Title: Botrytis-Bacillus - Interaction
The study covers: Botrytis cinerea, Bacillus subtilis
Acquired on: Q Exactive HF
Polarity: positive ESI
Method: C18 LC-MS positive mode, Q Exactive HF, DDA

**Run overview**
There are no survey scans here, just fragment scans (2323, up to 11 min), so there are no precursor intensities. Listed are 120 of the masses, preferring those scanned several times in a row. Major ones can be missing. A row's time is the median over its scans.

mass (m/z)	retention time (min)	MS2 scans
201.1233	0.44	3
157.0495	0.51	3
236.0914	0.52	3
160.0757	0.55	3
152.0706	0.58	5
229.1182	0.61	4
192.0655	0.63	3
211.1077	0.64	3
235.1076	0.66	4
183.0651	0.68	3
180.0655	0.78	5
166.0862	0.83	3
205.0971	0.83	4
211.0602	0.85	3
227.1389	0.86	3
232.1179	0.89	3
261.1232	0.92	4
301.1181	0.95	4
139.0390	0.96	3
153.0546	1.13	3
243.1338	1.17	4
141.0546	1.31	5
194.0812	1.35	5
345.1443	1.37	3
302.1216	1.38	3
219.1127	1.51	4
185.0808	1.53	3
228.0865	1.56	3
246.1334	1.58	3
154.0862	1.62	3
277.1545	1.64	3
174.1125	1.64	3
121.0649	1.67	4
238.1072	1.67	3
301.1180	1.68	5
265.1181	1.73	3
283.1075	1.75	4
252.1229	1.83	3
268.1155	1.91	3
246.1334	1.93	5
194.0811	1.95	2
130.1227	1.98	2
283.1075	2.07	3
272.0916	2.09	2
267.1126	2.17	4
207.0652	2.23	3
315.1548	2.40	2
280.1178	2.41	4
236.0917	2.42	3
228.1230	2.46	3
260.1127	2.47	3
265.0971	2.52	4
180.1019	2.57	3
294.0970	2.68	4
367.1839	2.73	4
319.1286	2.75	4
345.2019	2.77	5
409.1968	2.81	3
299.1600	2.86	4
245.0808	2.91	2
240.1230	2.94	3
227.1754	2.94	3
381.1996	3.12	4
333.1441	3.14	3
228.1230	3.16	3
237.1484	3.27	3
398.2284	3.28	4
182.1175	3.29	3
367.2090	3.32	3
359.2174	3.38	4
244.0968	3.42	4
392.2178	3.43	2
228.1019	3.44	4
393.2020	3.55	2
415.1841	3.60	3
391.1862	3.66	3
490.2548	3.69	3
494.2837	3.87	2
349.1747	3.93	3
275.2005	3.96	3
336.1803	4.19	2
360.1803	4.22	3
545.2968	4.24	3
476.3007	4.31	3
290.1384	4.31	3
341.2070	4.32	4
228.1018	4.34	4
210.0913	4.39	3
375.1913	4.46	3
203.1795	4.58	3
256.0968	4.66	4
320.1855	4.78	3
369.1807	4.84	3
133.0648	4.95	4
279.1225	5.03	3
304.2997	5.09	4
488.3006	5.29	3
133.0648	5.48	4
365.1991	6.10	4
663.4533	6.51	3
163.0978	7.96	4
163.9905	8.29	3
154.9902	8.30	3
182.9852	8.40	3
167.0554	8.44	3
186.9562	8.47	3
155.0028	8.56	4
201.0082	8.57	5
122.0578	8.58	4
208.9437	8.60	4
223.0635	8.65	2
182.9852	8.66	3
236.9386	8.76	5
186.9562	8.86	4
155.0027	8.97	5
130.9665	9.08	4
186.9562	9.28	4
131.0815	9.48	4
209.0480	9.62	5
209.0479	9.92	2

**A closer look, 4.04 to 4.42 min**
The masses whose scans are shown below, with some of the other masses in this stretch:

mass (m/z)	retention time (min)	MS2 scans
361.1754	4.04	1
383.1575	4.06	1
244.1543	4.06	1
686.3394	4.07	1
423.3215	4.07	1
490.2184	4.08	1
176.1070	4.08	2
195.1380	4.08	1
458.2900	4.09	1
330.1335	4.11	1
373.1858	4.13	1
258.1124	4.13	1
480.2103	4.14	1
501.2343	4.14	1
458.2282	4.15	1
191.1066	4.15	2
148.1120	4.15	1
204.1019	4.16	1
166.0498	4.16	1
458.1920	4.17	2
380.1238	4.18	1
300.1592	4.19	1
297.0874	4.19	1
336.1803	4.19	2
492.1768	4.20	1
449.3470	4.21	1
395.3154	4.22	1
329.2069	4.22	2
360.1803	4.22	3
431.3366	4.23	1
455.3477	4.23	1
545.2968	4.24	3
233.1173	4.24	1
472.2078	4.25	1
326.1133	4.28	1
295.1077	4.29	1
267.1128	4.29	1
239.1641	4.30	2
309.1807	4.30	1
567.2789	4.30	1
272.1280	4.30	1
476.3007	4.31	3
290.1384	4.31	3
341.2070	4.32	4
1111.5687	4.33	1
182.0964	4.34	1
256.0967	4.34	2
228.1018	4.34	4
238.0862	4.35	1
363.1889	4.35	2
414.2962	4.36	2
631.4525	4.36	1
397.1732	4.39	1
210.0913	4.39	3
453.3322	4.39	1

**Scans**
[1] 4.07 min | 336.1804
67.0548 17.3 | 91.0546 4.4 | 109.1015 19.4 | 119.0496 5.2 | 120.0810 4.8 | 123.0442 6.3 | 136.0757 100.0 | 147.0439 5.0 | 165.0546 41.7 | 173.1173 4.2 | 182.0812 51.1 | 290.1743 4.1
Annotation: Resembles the [M+H]+ spectrum of FA 10:1 amide of tyrosine (m/z 334.2013); the precursor differs by +O -CH2. So [M+H]+ of C18H25NO5. Treat the relationship as a lead only.
Peak formulas, by exact mass:
  67.0548 C5H7+
  91.0546 C7H7+
  119.0496 C8H7O+
  123.0442 C7H7O2+
  136.0757 C8H10NO+
  147.0439 C9H7O2+
  165.0546 C9H9O3+
  182.0812 C9H12NO3+

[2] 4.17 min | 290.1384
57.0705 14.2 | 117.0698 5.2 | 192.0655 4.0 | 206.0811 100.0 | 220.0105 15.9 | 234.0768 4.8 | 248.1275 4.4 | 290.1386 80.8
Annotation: C16H20NO4+; most likely C16H19NO4 as [M+H]+. No structure assigned. Confidence 0.88.
Peak formulas, by exact mass:
  57.0705 C4H9+
  117.0698 C9H9+
  192.0655 C10H10NO3+ loss of C6H10O
  206.0811 C11H12NO3+ loss of C5H8O
  234.0768 C12H12NO4+ loss of C4H8
  290.1386 C16H20NO4+ (precursor)

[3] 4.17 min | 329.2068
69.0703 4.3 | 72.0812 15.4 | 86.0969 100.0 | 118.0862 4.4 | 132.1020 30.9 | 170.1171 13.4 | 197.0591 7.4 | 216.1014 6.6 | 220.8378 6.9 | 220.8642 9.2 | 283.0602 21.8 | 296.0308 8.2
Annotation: C16H29N2O5+; most likely C16H28N2O5 as [M+H]+. No structure assigned. This scan alone may not settle the call. Confidence 0.90.
Peak formulas, by exact mass:
  69.0703 C5H9+
  72.0812 C4H10N+
  86.0969 C5H12N+
  118.0862 C5H12NO2+
  132.1020 C6H14NO2+
  170.1171 C9H16NO2+
  216.1014 C13H14NO2+

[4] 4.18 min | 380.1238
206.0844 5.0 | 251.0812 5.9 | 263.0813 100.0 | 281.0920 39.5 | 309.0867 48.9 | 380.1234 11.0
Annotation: C20H18N3O5+; most likely C20H17N3O5 as [M+H]+. No structure assigned. Confidence 0.99.
Chance of each structure for C20H17N3O5 [M+H]+:
  CC(NC(=O)c1cc2c([nH]c3ccccc32)c(-c2ccc(CO)o2)n1)C(=O)O (in silico), p=20%
  something else, p=80%
Peak formulas, by exact mass:
  251.0812 C15H11N2O2+
  263.0813 C16H11N2O2+
  281.0920 C16H13N2O3+ loss of C4H5NO2
  309.0867 C17H13N2O4+ loss of C3H5NO
  380.1234 C20H18N3O5+ (precursor)

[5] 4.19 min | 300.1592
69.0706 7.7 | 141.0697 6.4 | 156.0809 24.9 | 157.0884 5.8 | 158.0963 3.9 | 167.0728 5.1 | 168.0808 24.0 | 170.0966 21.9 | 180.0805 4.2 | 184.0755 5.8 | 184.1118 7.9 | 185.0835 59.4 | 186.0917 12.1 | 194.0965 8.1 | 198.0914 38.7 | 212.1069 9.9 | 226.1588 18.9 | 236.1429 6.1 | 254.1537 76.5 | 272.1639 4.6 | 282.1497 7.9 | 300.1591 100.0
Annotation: Composition C18H22NO3+; not identified further. Confidence 1.00. Class: Carboxylic acids and derivatives.
Peak formulas, by exact mass:
  69.0706 C5H9+
  141.0697 C11H9+
  156.0809 C11H10N+
  158.0963 C11H12N+
  168.0808 C12H10N+
  170.0966 C12H12N+
  180.0805 C13H10N+
  184.0755 C12H10NO+
  184.1118 C13H14N+
  185.0835 C12H11NO+•
  186.0917 C12H12NO+
  194.0965 C14H12N+
  198.0914 C13H12NO+
  212.1069 C14H14NO+ loss of C4H8O2
  226.1588 C16H20N+ loss of C2H2O3
  236.1429 C17H18N+ loss of CH2O2 + H2O
  254.1537 C17H20NO+ loss of CH2O2
  282.1497 C18H20NO2+ loss of H2O
  300.1591 C18H22NO3+ (precursor)

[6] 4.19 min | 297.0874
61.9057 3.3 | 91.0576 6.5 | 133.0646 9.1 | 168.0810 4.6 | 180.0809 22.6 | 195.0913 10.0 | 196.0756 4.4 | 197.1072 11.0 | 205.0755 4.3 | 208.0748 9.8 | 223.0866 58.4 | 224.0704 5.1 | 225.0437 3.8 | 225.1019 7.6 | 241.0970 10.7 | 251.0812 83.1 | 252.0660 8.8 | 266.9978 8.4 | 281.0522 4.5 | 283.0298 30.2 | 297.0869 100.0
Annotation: Composition C16H13N2O4+; not identified further. Confidence 0.97.
Peak formulas, by exact mass:
  133.0646 C9H9O+
  168.0810 C12H10N+
  180.0809 C13H10N+
  195.0913 C13H11N2+
  196.0756 C13H10NO+
  197.1072 C13H13N2+ loss of C3O4
  205.0755 C14H9N2+ loss of C2H4O4
  223.0866 C14H11N2O+ loss of C2H2O3
  224.0704 C14H10NO2+ loss of C2H3NO2
  225.1019 C14H13N2O+ loss of C2O3
  241.0970 C14H13N2O2+ loss of C2O2
  251.0812 C15H11N2O2+ loss of CH2O2
  252.0660 C15H10NO3+ loss of CH3NO
  297.0869 C16H13N2O4+ (precursor)

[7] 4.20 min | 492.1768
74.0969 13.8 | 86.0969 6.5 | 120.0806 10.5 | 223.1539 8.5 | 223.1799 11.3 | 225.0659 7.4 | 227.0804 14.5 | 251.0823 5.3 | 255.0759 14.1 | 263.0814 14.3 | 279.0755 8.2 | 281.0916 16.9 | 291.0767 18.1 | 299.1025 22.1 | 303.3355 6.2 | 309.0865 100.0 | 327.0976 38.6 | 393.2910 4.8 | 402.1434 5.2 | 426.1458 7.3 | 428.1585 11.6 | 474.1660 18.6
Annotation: C26H26N3O7+; most likely C26H25N3O7 as [M+H]+. No structure assigned. Confidence 0.98.
Peak formulas, by exact mass:
  74.0969 C4H12N+
  86.0969 C5H12N+
  120.0806 C8H10N+
  225.0659 C13H9N2O2+
  251.0823 C15H11N2O2+
  255.0759 C14H11N2O3+
  263.0814 C16H11N2O2+
  281.0916 C16H13N2O3+
  291.0767 C17H11N2O3+
  299.1025 C16H15N2O4+
  327.0976 C17H15N2O5+
  426.1458 C25H20N3O4+
  428.1585 C22H24N2O7+•
  474.1660 C26H24N3O6+ loss of H2O

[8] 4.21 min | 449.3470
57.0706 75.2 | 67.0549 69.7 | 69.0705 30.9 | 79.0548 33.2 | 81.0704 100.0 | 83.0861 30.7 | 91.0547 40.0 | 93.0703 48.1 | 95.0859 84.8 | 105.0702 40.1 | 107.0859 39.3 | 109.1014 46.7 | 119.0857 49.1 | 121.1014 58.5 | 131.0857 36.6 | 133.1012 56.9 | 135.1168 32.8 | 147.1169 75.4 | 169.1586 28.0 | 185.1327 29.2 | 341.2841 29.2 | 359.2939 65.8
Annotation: Composition C24H49O7+; not identified further. Another ion of the same compound would help confirm this. Confidence 0.93.
Peak formulas, by exact mass:
  57.0706 C4H9+
  67.0549 C5H7+
  69.0705 C5H9+
  79.0548 C6H7+
  81.0704 C6H9+
  83.0861 C6H11+
  91.0547 C7H7+
  93.0703 C7H9+
  95.0859 C7H11+
  105.0702 C8H9+
  107.0859 C8H11+
  109.1014 C8H13+
  119.0857 C9H11+
  121.1014 C9H13+
  131.0857 C10H11+
  133.1012 C10H13+
  135.1168 C10H15+
  147.1169 C11H15+
  169.1586 C11H21O+
  185.1327 C14H17+

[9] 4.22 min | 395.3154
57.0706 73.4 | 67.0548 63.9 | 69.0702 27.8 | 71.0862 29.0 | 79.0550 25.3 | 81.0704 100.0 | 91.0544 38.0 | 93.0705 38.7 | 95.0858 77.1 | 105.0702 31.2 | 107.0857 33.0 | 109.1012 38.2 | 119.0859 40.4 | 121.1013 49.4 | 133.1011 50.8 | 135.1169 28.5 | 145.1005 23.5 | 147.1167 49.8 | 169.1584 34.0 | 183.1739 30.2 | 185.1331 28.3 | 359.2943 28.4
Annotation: Composition C24H43O4+; not identified further. Confidence 0.98.
Peak formulas, by exact mass:
  57.0706 C4H9+
  67.0548 C5H7+
  69.0702 C5H9+
  71.0862 C5H11+
  79.0550 C6H7+
  81.0704 C6H9+
  91.0544 C7H7+
  93.0705 C7H9+
  95.0858 C7H11+
  105.0702 C8H9+
  107.0857 C8H11+
  109.1012 C8H13+
  119.0859 C9H11+
  121.1013 C9H13+
  133.1011 C10H13+
  135.1169 C10H15+
  145.1005 C11H13+
  147.1167 C11H15+
  169.1584 C11H21O+
  183.1739 C12H23O+
  185.1331 C14H17+
  359.2943 C24H39O2+ loss of 2 H2O

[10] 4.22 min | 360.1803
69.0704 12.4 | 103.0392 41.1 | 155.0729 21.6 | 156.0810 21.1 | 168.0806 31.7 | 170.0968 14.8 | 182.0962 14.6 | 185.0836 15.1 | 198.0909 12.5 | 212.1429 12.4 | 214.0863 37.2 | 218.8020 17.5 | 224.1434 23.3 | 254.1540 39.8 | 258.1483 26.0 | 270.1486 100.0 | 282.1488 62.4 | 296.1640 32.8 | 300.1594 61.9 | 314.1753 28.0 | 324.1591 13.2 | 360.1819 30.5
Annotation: C20H26NO5+; most likely C20H25NO5 as [M+H]+. No structure assigned. Confidence 0.98.
Peak formulas, by exact mass:
  69.0704 C5H9+
  103.0392 C4H7O3+
  155.0729 C11H9N+•
  156.0810 C11H10N+
  168.0806 C12H10N+
  170.0968 C12H12N+
  182.0962 C13H12N+
  185.0836 C12H11NO+•
  198.0909 C13H12NO+
  212.1429 C15H18N+
  214.0863 C13H12NO2+
  224.1434 C16H18N+
  254.1540 C17H20NO+
  270.1486 C17H20NO2+ loss of C3H6O3
  282.1488 C18H20NO2+ loss of C2H6O3
  300.1594 C18H22NO3+ loss of C2H4O2
  314.1753 C19H24NO3+ loss of CH2O2
  324.1591 C20H22NO3+ loss of 2 H2O
  360.1819 C20H26NO5+ (precursor)

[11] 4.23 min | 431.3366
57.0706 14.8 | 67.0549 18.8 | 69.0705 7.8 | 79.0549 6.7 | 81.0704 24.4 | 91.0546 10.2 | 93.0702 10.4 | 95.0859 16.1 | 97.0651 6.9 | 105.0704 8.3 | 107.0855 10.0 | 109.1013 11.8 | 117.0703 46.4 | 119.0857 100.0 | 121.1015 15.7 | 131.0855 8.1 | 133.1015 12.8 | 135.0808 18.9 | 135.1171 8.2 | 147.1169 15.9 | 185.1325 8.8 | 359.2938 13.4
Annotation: C24H47O6+; most likely C24H46O6 as [M+H]+. No structure assigned. Confidence 0.84.
Peak formulas, by exact mass:
  57.0706 C4H9+
  67.0549 C5H7+
  69.0705 C5H9+
  79.0549 C6H7+
  81.0704 C6H9+
  91.0546 C7H7+
  93.0702 C7H9+
  95.0859 C7H11+
  97.0651 C6H9O+
  105.0704 C8H9+
  107.0855 C8H11+
  109.1013 C8H13+
  117.0703 C9H9+
  119.0857 C9H11+
  121.1015 C9H13+
  131.0855 C10H11+
  133.1015 C10H13+
  135.0808 C9H11O+
  135.1171 C10H15+
  147.1169 C11H15+
  185.1325 C14H17+

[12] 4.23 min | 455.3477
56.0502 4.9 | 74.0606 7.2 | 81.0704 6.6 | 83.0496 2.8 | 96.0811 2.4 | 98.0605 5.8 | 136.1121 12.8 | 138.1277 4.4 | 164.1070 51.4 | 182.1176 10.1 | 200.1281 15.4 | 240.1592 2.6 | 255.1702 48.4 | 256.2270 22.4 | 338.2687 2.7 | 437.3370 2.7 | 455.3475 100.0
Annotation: Composition C25H47N2O5+; not identified further. Confidence 0.98.
Peak formulas, by exact mass:
  56.0502 C3H6N+
  74.0606 C3H8NO+
  81.0704 C6H9+
  83.0496 C5H7O+
  96.0811 C6H10N+
  98.0605 C5H8NO+
  136.1121 C9H14N+
  138.1277 C9H16N+
  164.1070 C10H14NO+
  182.1176 C10H16NO2+
  200.1281 C10H18NO3+
  240.1592 C13H22NO3+
  255.1702 C13H23N2O3+
  256.2270 C15H30NO2+
  338.2687 C20H36NO3+
  437.3370 C25H45N2O4+ loss of H2O
  455.3475 C25H47N2O5+ (precursor)

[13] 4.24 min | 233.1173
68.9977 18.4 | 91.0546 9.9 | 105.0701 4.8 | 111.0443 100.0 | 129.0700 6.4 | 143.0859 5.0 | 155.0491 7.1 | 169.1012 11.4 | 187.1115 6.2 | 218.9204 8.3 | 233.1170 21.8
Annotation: Composition C14H17O3+; not identified further. Confidence 1.00.
Peak formulas, by exact mass:
  68.9977 C3HO2+
  91.0546 C7H7+
  105.0701 C8H9+
  111.0443 C6H7O2+
  129.0700 C10H9+
  143.0859 C11H11+ loss of C3H6O3
  155.0491 C11H7O+
  169.1012 C13H13+ loss of CH2O2 + H2O
  187.1115 C13H15O+ loss of CH2O2
  233.1170 C14H17O3+ (precursor)

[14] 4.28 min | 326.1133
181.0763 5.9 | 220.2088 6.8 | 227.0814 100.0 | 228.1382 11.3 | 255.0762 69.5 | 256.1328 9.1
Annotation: C17H16N3O4+; most likely C17H15N3O4 as [M+H]+. No structure assigned. Confidence 0.99.
Chance of each structure for C17H15N3O4 [M+H]+:
  CC(=O)c1nc(C(=O)NC(C)C(=O)O)cc2c1[nH]c1ccccc12 (in silico), p=21%
  something else, p=79%
Peak formulas, by exact mass:
  181.0763 C12H9N2+
  227.0814 C13H11N2O2+ loss of C4H5NO2
  255.0762 C14H11N2O3+ loss of C3H5NO

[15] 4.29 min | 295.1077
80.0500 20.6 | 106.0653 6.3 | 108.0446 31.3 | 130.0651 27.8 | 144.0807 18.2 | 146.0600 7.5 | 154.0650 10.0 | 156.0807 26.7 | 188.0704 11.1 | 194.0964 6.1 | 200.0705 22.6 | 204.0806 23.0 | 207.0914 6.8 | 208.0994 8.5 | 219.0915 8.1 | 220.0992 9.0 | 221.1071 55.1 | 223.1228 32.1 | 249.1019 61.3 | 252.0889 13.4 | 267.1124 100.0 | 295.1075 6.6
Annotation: C17H15N2O3+; most likely C17H14N2O3 as [M+H]+. No structure assigned. Confidence 0.97.
Chance of each structure for C17H14N2O3 [M+H]+:
  O=Cc1ccc2n1C(Cc1c[nH]c3ccccc13)C(=O)OC2, p=10%
  O=Cc1ccc2n1C(C(=O)O)Cc1c([nH]c3ccccc13)C2 (in silico), p=4%
  something else, p=86%
Peak formulas, by exact mass:
  80.0500 C5H6N+
  106.0653 C7H8N+
  108.0446 C6H6NO+
  130.0651 C9H8N+
  144.0807 C10H10N+
  146.0600 C9H8NO+
  154.0650 C11H8N+
  156.0807 C11H10N+
  188.0704 C11H10NO2+
  194.0964 C14H12N+
  200.0705 C12H10NO2+ loss of C5H5NO
  204.0806 C15H10N+ loss of C2H5NO3
  207.0914 C14H11N2+ loss of C3H4O3
  219.0915 C15H11N2+ loss of C2H4O3
  221.1071 C15H13N2+ loss of C2H2O3
  223.1228 C15H15N2+ loss of C2O3
  249.1019 C16H13N2O+ loss of CH2O2
  252.0889 C15H12N2O2+•
  267.1124 C16H15N2O2+ loss of CO
  295.1075 C17H15N2O3+ (precursor)

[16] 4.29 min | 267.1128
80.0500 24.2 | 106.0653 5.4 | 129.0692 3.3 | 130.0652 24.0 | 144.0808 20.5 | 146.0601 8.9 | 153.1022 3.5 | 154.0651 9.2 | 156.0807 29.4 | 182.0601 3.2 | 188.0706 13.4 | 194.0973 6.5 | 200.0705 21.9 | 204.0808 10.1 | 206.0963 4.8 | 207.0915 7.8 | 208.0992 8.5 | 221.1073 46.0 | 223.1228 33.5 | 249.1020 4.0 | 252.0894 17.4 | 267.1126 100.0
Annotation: Composition C16H15N2O2+; not identified further. Confidence 1.00.
Peak formulas, by exact mass:
  80.0500 C5H6N+
  106.0653 C7H8N+
  129.0692 C10H9+
  130.0652 C9H8N+
  144.0808 C10H10N+
  146.0601 C9H8NO+
  154.0651 C11H8N+
  156.0807 C11H10N+
  182.0601 C12H8NO+ loss of C4H7NO
  188.0706 C11H10NO2+ loss of C5H5N
  194.0973 C14H12N+ loss of C2H3NO2
  200.0705 C12H10NO2+ loss of C4H5N
  204.0808 C15H10N+ loss of CH5NO2
  206.0963 C15H12N+ loss of CH3NO2
  207.0915 C14H11N2+ loss of C2H4O2
  208.0992 C14H12N2+•
  221.1073 C15H13N2+ loss of CH2O2
  223.1228 C15H15N2+ loss of CO2
  249.1020 C16H13N2O+ loss of H2O
  252.0894 C15H12N2O2+•
  267.1126 C16H15N2O2+ (precursor)

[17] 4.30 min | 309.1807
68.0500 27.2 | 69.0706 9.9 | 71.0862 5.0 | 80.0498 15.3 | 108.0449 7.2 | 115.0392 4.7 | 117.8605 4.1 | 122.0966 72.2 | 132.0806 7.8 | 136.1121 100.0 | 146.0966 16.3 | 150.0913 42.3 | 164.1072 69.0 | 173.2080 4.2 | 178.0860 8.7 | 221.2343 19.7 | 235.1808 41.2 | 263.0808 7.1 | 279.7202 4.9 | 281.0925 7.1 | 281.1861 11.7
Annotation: C16H25N2O4+; most likely C16H24N2O4 as [M+H]+. No structure assigned. Confidence 0.81.
Peak formulas, by exact mass:
  68.0500 C4H6N+
  69.0706 C5H9+
  71.0862 C5H11+
  80.0498 C5H6N+
  108.0449 C6H6NO+
  115.0392 C5H7O3+
  122.0966 C8H12N+
  132.0806 C9H10N+
  136.1121 C9H14N+
  146.0966 C10H12N+
  150.0913 C9H12NO+
  164.1072 C10H14NO+
  178.0860 C10H12NO2+
  235.1808 C14H23N2O+ loss of C2H2O3
  281.1861 C15H25N2O3+ loss of CO

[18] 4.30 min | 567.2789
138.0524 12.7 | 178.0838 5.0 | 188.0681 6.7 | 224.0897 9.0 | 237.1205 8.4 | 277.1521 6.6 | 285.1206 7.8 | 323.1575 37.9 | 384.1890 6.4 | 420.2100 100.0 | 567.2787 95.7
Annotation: C28H40N4NaO7+; most likely C28H40N4O7 as [M+Na]+. No structure assigned. Confidence 0.98. Class: Carboxylic acids and derivatives.
Peak formulas, by exact mass:
  138.0524 C5H9NNaO2+
  178.0838 C8H13NNaO2+
  188.0681 C9H11NNaO2+
  224.0897 C9H15NNaO4+
  384.1890 C19H27N3NaO4+
  420.2100 C19H31N3NaO6+
  567.2787 C28H40N4NaO7+ (precursor)

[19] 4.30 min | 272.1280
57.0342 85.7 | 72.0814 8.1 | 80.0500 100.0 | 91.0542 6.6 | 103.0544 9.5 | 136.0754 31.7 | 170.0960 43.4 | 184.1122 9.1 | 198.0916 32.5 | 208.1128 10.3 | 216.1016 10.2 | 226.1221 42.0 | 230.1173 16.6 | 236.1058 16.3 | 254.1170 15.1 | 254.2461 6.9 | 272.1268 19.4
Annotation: C16H18NO3+; most likely C16H17NO3 as [M+H]+. No structure assigned. Confidence 0.86.
Chance of each structure for C16H17NO3 [M+H]+:
  CCC(=O)c1ccn(CC(C(=O)O)c2ccccc2)c1 (in silico), p=15%
  something else, p=85%
Peak formulas, by exact mass:
  57.0342 C3H5O+
  72.0814 C4H10N+
  80.0500 C5H6N+
  91.0542 C7H7+
  103.0544 C8H7+
  136.0754 C8H10NO+
  170.0960 C12H12N+
  184.1122 C13H14N+ loss of C3H4O3
  198.0916 C13H12NO+ loss of C3H6O2
  208.1128 C15H14N+ loss of CH2O2 + H2O
  216.1016 C13H14NO2+ loss of C3H4O
  226.1221 C15H16NO+ loss of CH2O2
  230.1173 C14H16NO2+ loss of C2H2O
  272.1268 C16H18NO3+ (precursor)

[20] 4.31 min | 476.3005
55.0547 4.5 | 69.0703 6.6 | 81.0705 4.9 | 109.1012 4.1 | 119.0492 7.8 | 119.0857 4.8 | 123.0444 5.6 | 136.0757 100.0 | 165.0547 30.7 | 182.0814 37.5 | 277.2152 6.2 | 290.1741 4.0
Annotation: C27H42NO6+; most likely C27H41NO6 as [M+H]+. No structure assigned. Confidence 0.96. Class: Carboxylic acids and derivatives.
Peak formulas, by exact mass:
  55.0547 C4H7+
  69.0703 C5H9+
  81.0705 C6H9+
  109.1012 C8H13+
  119.0492 C8H7O+
  119.0857 C9H11+
  123.0444 C7H7O2+
  136.0757 C8H10NO+
  165.0547 C9H9O3+
  182.0814 C9H12NO3+

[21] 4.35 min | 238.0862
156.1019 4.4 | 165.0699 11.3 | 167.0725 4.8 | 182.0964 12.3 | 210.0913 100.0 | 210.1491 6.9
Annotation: Composition C15H12NO2+; not identified further. Confidence 1.00.
Peak formulas, by exact mass:
  165.0699 C13H9+ loss of C2H3NO2
  182.0964 C13H12N+ loss of C2O2
  210.0913 C14H12NO+ loss of CO

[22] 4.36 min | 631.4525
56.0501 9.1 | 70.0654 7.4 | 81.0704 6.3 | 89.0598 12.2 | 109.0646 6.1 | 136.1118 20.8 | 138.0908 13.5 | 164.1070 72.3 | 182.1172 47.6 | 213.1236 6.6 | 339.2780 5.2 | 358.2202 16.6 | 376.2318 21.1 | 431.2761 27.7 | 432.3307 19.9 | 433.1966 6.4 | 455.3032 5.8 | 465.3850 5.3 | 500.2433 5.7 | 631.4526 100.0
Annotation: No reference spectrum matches. No confident formula. Low-mass fragments fit 164.1070 C10H14NO+, 136.1118 C9H14N+, 109.0646 C7H9O+, 89.0598 C4H9O2+, 81.0704 C6H9+, 70.0654 C4H8N+. Commonly read as 89.0598 (polyethylene glycol unit), though other structures fit.

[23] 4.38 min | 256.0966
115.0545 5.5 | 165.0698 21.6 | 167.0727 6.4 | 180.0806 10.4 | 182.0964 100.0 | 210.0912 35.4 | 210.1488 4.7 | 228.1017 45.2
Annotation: C15H14NO3+; most likely C15H13NO3 as [M+H]+. No structure assigned. Confidence 0.80.
Chance of each structure for C15H13NO3 [M+H]+:
  O=Cc1ccc2n1C(Cc1ccccc1)C(=O)OC2, p=31%
  something else, p=69%
Peak formulas, by exact mass:
  115.0545 C9H7+
  165.0698 C13H9+ loss of C2H5NO3
  180.0806 C13H10N+ loss of C2H4O3
  182.0964 C13H12N+ loss of C2H2O3
  210.0912 C14H12NO+ loss of CH2O2
  228.1017 C14H14NO2+ loss of CO

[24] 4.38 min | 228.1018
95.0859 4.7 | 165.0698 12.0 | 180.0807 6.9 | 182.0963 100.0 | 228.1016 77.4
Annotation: Composition C14H14NO2+; not identified further. Confidence 1.00.
Peak formulas, by exact mass:
  165.0698 C13H9+ loss of CH5NO2
  180.0807 C13H10N+ loss of CH4O2
  182.0963 C13H12N+ loss of CH2O2
  228.1016 C14H14NO2+ (precursor)

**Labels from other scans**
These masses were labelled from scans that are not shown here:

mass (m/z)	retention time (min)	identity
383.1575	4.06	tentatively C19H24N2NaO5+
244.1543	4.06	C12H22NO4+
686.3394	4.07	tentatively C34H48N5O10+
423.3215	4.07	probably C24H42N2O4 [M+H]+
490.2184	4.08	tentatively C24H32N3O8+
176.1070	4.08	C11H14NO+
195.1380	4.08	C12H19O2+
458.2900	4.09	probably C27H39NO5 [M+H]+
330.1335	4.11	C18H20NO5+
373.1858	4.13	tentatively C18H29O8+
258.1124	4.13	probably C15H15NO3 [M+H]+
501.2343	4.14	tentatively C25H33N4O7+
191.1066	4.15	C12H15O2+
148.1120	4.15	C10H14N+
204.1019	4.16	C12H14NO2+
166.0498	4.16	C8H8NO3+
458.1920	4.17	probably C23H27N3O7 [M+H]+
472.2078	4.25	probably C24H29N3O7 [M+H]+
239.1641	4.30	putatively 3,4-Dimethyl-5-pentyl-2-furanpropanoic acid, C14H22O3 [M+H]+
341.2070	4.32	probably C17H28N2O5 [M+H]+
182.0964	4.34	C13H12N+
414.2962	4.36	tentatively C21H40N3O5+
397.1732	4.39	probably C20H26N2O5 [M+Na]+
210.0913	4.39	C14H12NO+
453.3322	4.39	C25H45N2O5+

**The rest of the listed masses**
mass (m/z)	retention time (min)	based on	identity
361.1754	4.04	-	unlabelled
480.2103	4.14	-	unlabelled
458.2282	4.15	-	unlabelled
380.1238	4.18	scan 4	probably C20H17N3O5 [M+H]+
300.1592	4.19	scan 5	C18H22NO3+
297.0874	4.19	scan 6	C16H13N2O4+
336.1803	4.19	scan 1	probably C18H25NO5 [M+H]+
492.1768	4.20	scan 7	probably C26H25N3O7 [M+H]+
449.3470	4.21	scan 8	probably C24H49O7+
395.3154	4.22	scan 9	C24H43O4+
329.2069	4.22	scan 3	probably C16H28N2O5 [M+H]+
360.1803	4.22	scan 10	probably C20H25NO5 [M+H]+
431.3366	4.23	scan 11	probably C24H46O6 [M+H]+
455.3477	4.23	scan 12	C25H47N2O5+
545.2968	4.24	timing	probably [M+H]+ of the molecule that gives 567.2789 (C28H40N4O7)
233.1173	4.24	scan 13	C14H17O3+
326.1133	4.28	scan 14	probably C17H15N3O4 [M+H]+
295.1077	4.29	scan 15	probably C17H14N2O3 [M+H]+
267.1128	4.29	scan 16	C16H15N2O2+
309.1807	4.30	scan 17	probably C16H24N2O4 [M+H]+
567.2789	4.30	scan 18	probably C28H40N4O7 [M+Na]+
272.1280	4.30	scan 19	probably C16H17NO3 [M+H]+
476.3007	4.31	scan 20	probably C27H41NO6 [M+H]+
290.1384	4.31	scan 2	probably C16H19NO4 [M+H]+
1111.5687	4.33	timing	probably [2M+Na]+ of the molecule that gives 567.2789 (C28H40N4O7)
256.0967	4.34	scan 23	probably C15H13NO3 [M+H]+
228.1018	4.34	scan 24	C14H14NO2+
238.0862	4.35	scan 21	C15H12NO2+
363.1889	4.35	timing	probably [M+Na]+ of the molecule that gives 341.2070 (C17H28N2O5)
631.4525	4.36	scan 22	unlabelled

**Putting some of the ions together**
- At 4.30 min, 3 masses probably come from one molecule, C28H40N4O7: 567.2789 [M+Na]+, 545.2968 [M+H]+ and 1111.5687 [2M+Na]+.
- At 4.32 min, 2 masses probably come from one molecule, C17H28N2O5: 341.2070 [M+H]+ and 363.1889 [M+Na]+.